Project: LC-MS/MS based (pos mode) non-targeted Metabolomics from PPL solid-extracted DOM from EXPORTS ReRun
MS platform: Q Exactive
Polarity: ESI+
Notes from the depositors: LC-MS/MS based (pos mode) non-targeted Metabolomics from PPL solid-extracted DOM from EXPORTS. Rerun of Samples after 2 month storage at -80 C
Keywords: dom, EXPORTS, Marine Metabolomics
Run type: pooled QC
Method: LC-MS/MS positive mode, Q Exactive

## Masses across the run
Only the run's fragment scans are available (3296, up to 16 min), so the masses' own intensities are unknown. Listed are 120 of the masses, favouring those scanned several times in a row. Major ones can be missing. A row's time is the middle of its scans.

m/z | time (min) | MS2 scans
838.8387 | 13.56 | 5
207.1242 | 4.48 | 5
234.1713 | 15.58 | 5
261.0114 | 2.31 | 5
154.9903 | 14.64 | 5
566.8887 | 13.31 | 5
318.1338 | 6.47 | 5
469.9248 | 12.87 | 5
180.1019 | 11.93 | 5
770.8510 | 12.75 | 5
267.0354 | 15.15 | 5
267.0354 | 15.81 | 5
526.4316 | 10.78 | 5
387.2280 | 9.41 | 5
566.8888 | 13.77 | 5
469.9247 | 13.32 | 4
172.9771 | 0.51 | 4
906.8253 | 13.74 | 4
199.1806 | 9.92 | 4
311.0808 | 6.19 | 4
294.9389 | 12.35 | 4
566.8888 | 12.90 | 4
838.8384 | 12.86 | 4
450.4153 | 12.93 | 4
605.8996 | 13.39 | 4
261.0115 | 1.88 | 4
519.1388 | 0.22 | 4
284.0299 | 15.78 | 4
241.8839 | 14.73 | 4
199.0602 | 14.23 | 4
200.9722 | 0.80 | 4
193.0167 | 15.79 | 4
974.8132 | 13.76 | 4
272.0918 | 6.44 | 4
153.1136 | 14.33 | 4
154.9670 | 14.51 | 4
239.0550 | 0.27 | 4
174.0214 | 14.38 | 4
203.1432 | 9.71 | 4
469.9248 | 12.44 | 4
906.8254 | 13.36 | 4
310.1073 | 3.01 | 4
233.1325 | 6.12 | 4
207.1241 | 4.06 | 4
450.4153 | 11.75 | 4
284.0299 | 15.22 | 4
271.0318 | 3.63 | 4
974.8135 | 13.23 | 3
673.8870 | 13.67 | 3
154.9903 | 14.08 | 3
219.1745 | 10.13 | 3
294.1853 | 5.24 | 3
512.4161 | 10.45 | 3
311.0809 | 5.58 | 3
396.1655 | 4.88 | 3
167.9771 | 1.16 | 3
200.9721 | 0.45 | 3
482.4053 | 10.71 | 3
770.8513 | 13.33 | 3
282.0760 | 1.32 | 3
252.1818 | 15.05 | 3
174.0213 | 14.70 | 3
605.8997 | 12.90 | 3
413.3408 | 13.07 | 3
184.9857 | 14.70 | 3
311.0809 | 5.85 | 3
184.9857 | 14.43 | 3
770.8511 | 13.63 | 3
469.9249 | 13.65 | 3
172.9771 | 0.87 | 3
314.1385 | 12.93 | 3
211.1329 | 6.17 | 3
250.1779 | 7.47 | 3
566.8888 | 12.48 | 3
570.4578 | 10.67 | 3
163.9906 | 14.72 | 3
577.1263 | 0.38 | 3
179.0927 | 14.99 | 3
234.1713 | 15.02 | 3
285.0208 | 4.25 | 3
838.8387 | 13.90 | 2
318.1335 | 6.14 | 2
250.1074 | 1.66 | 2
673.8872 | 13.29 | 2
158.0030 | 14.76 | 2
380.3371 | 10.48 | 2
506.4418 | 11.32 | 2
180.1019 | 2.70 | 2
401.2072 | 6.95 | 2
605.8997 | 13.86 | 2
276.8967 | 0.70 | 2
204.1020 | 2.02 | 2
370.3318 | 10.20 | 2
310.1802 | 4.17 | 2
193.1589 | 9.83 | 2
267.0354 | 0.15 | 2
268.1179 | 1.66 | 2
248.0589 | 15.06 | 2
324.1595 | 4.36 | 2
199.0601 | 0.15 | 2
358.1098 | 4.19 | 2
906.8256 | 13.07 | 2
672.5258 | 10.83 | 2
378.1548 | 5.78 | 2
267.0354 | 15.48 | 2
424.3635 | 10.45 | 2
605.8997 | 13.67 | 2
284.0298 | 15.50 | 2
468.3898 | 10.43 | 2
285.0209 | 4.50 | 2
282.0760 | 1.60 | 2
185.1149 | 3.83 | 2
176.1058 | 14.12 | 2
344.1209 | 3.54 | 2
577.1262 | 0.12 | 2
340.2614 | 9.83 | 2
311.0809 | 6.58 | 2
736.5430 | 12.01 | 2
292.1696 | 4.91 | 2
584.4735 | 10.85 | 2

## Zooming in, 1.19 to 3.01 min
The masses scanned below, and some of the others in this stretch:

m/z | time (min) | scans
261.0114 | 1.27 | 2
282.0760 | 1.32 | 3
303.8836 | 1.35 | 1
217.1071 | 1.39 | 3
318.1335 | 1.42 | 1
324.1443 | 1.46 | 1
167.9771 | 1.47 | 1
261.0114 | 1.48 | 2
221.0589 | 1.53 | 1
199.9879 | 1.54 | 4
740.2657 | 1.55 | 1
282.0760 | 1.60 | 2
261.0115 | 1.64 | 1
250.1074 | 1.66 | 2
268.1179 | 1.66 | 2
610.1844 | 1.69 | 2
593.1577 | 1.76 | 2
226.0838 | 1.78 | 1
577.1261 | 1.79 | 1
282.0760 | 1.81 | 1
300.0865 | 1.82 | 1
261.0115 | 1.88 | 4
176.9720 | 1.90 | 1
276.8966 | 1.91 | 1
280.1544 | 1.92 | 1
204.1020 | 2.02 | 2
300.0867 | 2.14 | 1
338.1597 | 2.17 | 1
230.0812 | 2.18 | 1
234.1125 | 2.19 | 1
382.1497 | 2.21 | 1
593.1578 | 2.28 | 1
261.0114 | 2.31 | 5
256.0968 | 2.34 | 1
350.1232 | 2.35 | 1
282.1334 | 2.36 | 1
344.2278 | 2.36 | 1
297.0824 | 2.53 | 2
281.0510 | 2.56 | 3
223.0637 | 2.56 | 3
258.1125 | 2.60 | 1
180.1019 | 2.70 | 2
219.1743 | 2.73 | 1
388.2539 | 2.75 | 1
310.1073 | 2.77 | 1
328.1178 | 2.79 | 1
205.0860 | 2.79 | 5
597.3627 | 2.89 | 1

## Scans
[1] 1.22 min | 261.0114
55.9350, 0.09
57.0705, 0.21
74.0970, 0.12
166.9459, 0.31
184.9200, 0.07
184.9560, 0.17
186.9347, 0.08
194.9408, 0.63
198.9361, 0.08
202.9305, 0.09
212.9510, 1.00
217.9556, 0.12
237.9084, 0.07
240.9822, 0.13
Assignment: Reads as inorganic or metal-containing ion. (p = 0.80)

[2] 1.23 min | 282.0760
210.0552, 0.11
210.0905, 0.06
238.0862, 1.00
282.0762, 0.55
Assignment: Likely formula C16H11NO4 ([M+H]+, ion C16H12NO4+). (p = 0.81).
Fragment ions: 282.0762 C16H12NO4+ (precursor); 238.0862 C15H12NO2+ (CO2 lost); 210.0552 C13H8NO2+ (C3H4O2 lost)

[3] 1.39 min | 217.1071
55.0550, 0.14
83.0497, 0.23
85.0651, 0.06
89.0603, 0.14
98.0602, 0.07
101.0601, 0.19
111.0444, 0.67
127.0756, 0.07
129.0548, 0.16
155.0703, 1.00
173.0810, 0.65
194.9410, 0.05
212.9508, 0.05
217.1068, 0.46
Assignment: [M+H]+ of C10H16O5; a weak lead is Lactone G (AA-DEG), O=C1CCCCC(=O)OCCOCCO1 or something close to it. (p = 0.61).
Ranked candidates for C10H16O5 [M+H]+: Lactone G (AA-DEG), O=C1CCCCC(=O)OCCOCCO1, p=0.31; something else, p=0.69
Fragment ions: 217.1068 C10H17O5+ (precursor); 173.0810 C8H13O4+ (C2H4O lost); 155.0703 C8H11O3+ (C2H6O2 lost); 129.0548 C6H9O3+ (C4H8O2 lost); 127.0756 C7H11O2+ (C3H6O3 lost); 111.0444 C6H7O2+ (C4H10O3 lost); 101.0601 C5H9O2+ (C5H8O3 lost); 89.0603 C4H9O2+ (C6H8O3 lost); 85.0651 C5H9O+ (C5H8O4 lost); 83.0497 C5H7O+ (C5H10O4 lost); 55.0550 C4H7+ (C6H10O5 lost)

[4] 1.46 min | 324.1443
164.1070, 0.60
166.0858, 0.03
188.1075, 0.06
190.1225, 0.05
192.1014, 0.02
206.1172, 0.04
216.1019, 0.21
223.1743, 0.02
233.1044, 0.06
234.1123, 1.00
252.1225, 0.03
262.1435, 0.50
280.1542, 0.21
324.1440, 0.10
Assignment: Tentative composition C16H22NO6+. (p = 0.63).
Fragment ions: 324.1440 C16H22NO6+ (precursor); 280.1542 C15H22NO4+ (CO2 lost); 234.1123 C13H16NO3+ (C3H6O3 lost); 216.1019 C13H14NO2+ (C3H8O4 lost); 190.1225 C12H16NO+ (C4H6O5 lost); 188.1075 C12H14NO+ (C4H8O5 lost); 164.1070 C10H14NO+ (C6H8O5 lost)

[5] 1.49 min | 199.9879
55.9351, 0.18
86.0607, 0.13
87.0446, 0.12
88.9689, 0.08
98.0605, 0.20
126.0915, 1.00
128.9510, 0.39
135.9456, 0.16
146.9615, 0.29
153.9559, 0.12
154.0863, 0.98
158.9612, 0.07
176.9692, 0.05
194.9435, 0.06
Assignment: Reads as inorganic or metal-containing ion. (p = 0.80)

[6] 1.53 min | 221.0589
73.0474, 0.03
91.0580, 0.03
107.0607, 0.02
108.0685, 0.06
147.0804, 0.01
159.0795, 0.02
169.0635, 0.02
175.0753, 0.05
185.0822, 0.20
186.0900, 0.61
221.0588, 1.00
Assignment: Tentative composition C10H10ClN4+. The call may need more than this one scan. (p = 0.84).
Ranked candidates for C10H9ClN4 [M+H]+: 4-N-(6-chloropyridazin-3-yl)benzene-1,4-diamine, Nc1ccc(Nc2ccc(Cl)nn2)cc1, p=0.21; 4-N-(5-chloropyrimidin-2-yl)benzene-1,4-diamine, Nc1ccc(Nc2ncc(Cl)cn2)cc1, p=0.03; something else, p=0.76
Fragment ions: 221.0588 C10H10ClN4+ (precursor); 186.0900 C10H10N4+•; 185.0822 C10H9N4+ (HCl lost); 108.0685 C6H8N2+•

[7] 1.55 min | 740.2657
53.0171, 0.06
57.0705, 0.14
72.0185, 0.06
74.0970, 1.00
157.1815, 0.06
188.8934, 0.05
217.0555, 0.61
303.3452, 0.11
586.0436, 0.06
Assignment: Unassigned.

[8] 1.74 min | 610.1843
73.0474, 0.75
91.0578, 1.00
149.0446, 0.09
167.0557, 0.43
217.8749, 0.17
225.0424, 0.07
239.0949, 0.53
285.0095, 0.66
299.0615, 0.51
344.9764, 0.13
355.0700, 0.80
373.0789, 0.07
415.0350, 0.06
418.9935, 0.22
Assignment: Reads as siloxane background ion. (p = 0.95)

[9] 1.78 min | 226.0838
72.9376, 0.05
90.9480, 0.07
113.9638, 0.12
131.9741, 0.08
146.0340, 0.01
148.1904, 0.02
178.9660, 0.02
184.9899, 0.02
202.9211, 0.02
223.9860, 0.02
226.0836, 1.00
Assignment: Tentative composition C12H13NNaO2+. Another ion of the same compound would help confirm this.

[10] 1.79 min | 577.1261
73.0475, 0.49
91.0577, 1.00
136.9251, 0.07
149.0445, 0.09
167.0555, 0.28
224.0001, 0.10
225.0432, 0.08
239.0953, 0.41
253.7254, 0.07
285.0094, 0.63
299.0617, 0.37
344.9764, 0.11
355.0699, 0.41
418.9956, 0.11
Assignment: Reads as siloxane background ion. (p = 0.95)

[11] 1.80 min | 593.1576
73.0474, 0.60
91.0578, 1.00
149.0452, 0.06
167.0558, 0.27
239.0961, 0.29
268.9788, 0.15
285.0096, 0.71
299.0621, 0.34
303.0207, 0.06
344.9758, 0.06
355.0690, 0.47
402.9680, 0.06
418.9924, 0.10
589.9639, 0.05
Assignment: Reads as siloxane background ion. (p = 0.95)

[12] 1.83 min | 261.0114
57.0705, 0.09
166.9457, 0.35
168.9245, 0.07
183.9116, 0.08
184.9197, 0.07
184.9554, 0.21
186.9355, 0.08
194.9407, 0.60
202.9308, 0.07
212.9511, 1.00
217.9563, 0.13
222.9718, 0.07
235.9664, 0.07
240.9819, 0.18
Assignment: Reads as inorganic or metal-containing ion. (p = 0.80)

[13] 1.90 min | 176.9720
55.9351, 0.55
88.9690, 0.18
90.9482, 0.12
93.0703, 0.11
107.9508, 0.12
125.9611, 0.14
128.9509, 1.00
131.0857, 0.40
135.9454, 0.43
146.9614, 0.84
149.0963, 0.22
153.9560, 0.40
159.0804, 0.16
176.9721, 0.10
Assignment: Reads as inorganic or metal-containing ion. (p = 0.80)

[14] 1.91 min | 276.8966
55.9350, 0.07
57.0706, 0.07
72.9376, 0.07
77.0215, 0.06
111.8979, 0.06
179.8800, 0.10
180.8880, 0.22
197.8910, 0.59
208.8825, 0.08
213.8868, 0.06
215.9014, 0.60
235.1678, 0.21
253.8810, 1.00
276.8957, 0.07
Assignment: Reads as inorganic or metal-containing ion. (p = 0.80)

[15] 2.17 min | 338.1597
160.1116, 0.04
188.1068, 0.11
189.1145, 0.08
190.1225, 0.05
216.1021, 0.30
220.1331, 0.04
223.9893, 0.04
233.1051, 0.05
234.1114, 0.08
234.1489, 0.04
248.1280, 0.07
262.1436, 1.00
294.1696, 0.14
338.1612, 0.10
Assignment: Tentative composition C17H24NO6+. (p = 0.85).
Fragment ions: 338.1612 C17H24NO6+ (precursor); 262.1436 C15H20NO3+ (C2H4O3 lost); 248.1280 C14H18NO3+ (C3H6O3 lost); 216.1021 C13H14NO2+ (C4H10O4 lost); 190.1225 C12H16NO+ (C5H8O5 lost); 188.1068 C12H14NO+ (C5H10O5 lost)

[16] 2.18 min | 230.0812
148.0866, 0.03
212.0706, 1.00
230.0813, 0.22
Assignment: Likely formula C13H11NO3 ([M+H]+, ion C13H12NO3+). (p = 0.75).
Ranked candidates for C13H11NO3 [M+H]+: 2-(4-hydroxyanilino)benzoic acid, O=C(O)c1ccccc1Nc1ccc(O)cc1, p=0.14; O=C(O)C1=CN2CC=C(O)c3cccc(c32)C1, p=0.07; something else, p=0.79
Fragment ions: 230.0813 C13H12NO3+ (precursor); 212.0706 C13H10NO2+ (H2O lost)

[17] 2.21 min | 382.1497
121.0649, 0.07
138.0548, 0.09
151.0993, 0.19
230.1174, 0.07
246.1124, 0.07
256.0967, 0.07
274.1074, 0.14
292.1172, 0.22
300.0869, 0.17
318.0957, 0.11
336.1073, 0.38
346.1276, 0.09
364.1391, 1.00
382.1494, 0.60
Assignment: Likely formula C18H23NO8 ([M+H]+, ion C18H24NO8+). (p = 0.83).
Fragment ions: 382.1494 C18H24NO8+ (precursor); 364.1391 C18H22NO7+ (H2O lost); 300.0869 C16H14NO5+; 274.1074 C15H16NO4+ (C3H8O4 lost); 256.0967 C15H14NO3+; 246.1124 C14H16NO3+ (C4H8O5 lost); 230.1174 C14H16NO2+ (C4H8O6 lost); 151.0993 C9H13NO+•; 138.0548 C7H8NO2+; 121.0649 C8H9O+

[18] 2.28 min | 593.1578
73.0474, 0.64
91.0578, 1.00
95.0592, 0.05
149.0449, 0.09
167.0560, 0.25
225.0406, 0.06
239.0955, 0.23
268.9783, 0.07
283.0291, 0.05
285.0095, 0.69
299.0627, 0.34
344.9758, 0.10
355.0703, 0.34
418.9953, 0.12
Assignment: Reads as siloxane background ion. (p = 0.95)

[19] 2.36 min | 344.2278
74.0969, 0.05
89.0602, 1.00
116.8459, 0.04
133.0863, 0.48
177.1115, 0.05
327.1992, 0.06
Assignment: [M+NH4]+ of C14H30O8: heptaethylene glycol, OCCOCCOCCOCCOCCOCCOCCO. (p = 0.95). Likely class: Organooxygen compounds.
Ranked candidates for C14H30O8 [M+NH4]+: heptaethylene glycol, OCCOCCOCCOCCOCCOCCOCCO, p=0.95; something else, p=0.05
Fragment ions: 133.0863 C6H13O3+; 89.0602 C4H9O2+

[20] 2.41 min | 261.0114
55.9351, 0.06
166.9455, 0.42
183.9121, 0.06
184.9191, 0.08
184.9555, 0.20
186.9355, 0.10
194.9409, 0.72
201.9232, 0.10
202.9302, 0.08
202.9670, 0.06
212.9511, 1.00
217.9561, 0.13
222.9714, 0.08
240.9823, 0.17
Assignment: Reads as inorganic or metal-containing ion. (p = 0.80)

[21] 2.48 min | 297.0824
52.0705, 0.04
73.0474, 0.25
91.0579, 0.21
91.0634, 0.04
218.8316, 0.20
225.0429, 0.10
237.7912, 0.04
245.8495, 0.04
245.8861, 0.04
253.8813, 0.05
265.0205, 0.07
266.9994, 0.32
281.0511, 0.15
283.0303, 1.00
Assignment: Reads as iron adduct ion (FeC10H25O4S+). (p = 0.68)

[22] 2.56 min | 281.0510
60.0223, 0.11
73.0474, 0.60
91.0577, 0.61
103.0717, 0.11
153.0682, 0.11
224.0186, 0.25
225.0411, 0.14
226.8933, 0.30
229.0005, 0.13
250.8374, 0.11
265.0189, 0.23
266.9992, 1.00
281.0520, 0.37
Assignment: Reads as siloxane background ion. (p = 0.95)

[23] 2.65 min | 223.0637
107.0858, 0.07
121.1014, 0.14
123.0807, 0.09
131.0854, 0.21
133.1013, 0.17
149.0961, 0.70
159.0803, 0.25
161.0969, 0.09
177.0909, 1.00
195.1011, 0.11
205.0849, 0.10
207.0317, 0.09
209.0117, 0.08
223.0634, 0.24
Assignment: No annotation.

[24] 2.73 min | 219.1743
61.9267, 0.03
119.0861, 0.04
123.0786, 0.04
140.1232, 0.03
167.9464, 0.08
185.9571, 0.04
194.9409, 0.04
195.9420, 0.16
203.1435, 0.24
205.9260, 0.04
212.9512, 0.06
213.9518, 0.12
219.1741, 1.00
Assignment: Likely formula C15H22O ([M+H]+, ion C15H23O+).

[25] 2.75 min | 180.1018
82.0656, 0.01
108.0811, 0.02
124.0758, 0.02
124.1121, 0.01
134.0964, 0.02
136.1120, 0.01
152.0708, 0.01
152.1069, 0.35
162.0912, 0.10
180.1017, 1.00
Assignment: Composition C10H14NO2+; not identified further. (p = 1.00).
Fragment ions: 180.1017 C10H14NO2+ (precursor); 162.0912 C10H12NO+ (H2O lost); 152.1069 C9H14NO+ (CO lost); 136.1120 C9H14N+ (CO2 lost); 134.0964 C9H12N+ (CH2O2 lost); 124.0758 C7H10NO+ (C3H4O lost); 108.0811 C7H10N+ (C3H4O2 lost)

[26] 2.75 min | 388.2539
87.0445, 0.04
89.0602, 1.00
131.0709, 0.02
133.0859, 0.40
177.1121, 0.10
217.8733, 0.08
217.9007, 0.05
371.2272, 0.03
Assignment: [M+NH4]+ of C16H34O9: Octaethylene glycol, OCCOCCOCCOCCOCCOCCOCCOCCO. (p = 0.91). Likely class: Organooxygen compounds.
Ranked candidates for C16H34O9 [M+NH4]+: Octaethylene glycol, OCCOCCOCCOCCOCCOCCOCCOCCO, p=0.91; something else, p=0.09
Fragment ions: 177.1121 C8H17O4+; 133.0859 C6H13O3+; 89.0602 C4H9O2+; 87.0445 C4H7O2+

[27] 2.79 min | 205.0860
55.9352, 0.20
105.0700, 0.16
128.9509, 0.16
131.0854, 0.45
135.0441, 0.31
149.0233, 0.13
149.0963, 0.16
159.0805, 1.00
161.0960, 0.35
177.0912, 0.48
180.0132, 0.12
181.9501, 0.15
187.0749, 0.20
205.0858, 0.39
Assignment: Composition C12H13O3+; not identified further. (p = 1.00).
Fragment ions: 205.0858 C12H13O3+ (precursor); 177.0912 C11H13O2+ (CO lost); 161.0960 C11H13O+ (CO2 lost); 159.0805 C11H11O+ (CH2O2 lost); 149.0963 C10H13O+ (C2O2 lost); 149.0233 C8H5O3+ (C4H8 lost); 135.0441 C8H7O2+ (C4H6O lost); 131.0854 C10H11+ (C2H2O3 lost); 105.0700 C8H9+ (C4H4O3 lost)

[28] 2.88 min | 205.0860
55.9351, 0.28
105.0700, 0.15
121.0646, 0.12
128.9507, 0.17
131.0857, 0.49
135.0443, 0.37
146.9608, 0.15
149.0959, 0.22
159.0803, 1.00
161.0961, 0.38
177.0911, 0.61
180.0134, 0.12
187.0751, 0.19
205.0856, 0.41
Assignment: Composition C12H13O3+; not identified further. (p = 1.00).
Fragment ions: 205.0856 C12H13O3+ (precursor); 187.0751 C12H11O2+ (H2O lost); 177.0911 C11H13O2+ (CO lost); 161.0961 C11H13O+ (CO2 lost); 159.0803 C11H11O+ (CH2O2 lost); 149.0959 C10H13O+ (C2O2 lost); 135.0443 C8H7O2+ (C4H6O lost); 131.0857 C10H11+ (C2H2O3 lost); 121.0646 C8H9O+ (C4H4O2 lost); 105.0700 C8H9+ (C4H4O3 lost)

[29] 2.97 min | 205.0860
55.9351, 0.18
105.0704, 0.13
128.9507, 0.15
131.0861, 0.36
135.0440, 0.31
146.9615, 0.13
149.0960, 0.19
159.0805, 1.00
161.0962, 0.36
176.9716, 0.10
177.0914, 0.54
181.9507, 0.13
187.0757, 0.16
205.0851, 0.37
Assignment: Composition C12H13O3+; not identified further. (p = 1.00).
Fragment ions: 205.0851 C12H13O3+ (precursor); 187.0757 C12H11O2+ (H2O lost); 177.0914 C11H13O2+ (CO lost); 161.0962 C11H13O+ (CO2 lost); 159.0805 C11H11O+ (CH2O2 lost); 149.0960 C10H13O+ (C2O2 lost); 135.0440 C8H7O2+ (C4H6O lost); 131.0861 C10H11+ (C2H2O3 lost); 105.0704 C8H9+ (C4H4O3 lost)

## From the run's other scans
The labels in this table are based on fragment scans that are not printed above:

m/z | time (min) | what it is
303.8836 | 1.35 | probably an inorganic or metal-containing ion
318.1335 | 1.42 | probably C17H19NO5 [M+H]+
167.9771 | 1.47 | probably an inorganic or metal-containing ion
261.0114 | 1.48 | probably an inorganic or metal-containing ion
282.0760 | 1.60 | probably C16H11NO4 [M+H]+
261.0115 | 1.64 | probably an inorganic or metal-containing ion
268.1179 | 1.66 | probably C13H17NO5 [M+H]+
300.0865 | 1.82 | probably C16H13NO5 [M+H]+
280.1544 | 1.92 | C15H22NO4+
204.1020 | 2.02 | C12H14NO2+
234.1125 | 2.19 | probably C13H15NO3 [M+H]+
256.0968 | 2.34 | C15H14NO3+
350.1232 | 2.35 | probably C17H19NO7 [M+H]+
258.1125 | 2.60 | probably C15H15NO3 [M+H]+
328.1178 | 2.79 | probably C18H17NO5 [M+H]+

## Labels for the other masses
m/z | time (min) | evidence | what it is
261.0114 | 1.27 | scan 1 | probably an inorganic or metal-containing ion
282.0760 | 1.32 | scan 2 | probably C16H11NO4 [M+H]+
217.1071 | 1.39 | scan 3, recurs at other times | tentatively Lactone G (AA-DEG) or an isomer, C10H16O5 [M+H]+, usually a lab contaminant (perhaps background, or a peak's tail)
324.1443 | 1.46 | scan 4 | tentatively C16H22NO6+
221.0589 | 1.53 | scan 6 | tentatively C10H10ClN4+
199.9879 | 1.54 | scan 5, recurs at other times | probably an inorganic or metal-containing ion (perhaps background, or a peak's tail)
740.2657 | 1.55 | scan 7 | unassigned
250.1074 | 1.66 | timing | probably [M+H-H2O]+ of the molecule that gives 268.1179 (C13H17NO5)
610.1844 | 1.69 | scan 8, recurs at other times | probably a siloxane background ion (perhaps background, or a peak's tail)
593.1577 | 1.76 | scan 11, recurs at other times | probably a siloxane background ion (perhaps background, or a peak's tail)
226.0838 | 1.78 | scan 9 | tentatively C12H13NNaO2+
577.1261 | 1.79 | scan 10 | probably a siloxane background ion
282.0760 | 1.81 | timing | probably [M+H-H2O]+ of the molecule that gives 300.0865 (C16H13NO5)
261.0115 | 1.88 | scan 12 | probably an inorganic or metal-containing ion
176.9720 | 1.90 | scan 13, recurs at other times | probably an inorganic or metal-containing ion (perhaps background, or a peak's tail)
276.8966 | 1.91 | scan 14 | probably an inorganic or metal-containing ion
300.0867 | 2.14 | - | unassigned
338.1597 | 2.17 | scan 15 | tentatively C17H24NO6+
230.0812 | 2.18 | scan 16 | probably C13H11NO3 [M+H]+
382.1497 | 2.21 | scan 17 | probably C18H23NO8 [M+H]+
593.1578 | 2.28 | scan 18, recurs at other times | probably a siloxane background ion (perhaps background, or a peak's tail)
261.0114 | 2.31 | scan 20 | probably an inorganic or metal-containing ion
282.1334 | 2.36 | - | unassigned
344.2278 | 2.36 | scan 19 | heptaethylene glycol, C14H30O8 [M+NH4]+, usually a lab contaminant
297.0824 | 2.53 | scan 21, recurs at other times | probably an iron adduct ion (perhaps background, or a peak's tail)
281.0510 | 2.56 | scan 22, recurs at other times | probably a siloxane background ion (perhaps background, or a peak's tail)
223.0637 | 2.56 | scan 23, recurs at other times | unassigned (perhaps background, or a peak's tail)
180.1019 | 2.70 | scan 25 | C10H14NO2+
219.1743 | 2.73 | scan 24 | probably C15H22O [M+H]+
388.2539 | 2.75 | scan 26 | Octaethylene glycol, C16H34O9 [M+NH4]+, usually a lab contaminant
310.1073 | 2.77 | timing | probably [M+H-H2O]+ of the molecule that gives 328.1178 (C18H17NO5)
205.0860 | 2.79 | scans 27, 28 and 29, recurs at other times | C12H13O3+ (perhaps background, or a peak's tail)
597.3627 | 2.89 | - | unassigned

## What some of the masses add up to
- At 1.66 min, 2 masses probably come from one molecule, C13H17NO5: 268.1179 [M+H]+ and 250.1074 [M+H-H2O]+.
- At 1.82 min, 2 masses probably come from one molecule, C16H13NO5: 300.0865 [M+H]+ and 282.0760 [M+H-H2O]+.
- At 2.79 min, 2 masses probably come from one molecule, C18H17NO5: 328.1178 [M+H]+ and 310.1073 [M+H-H2O]+.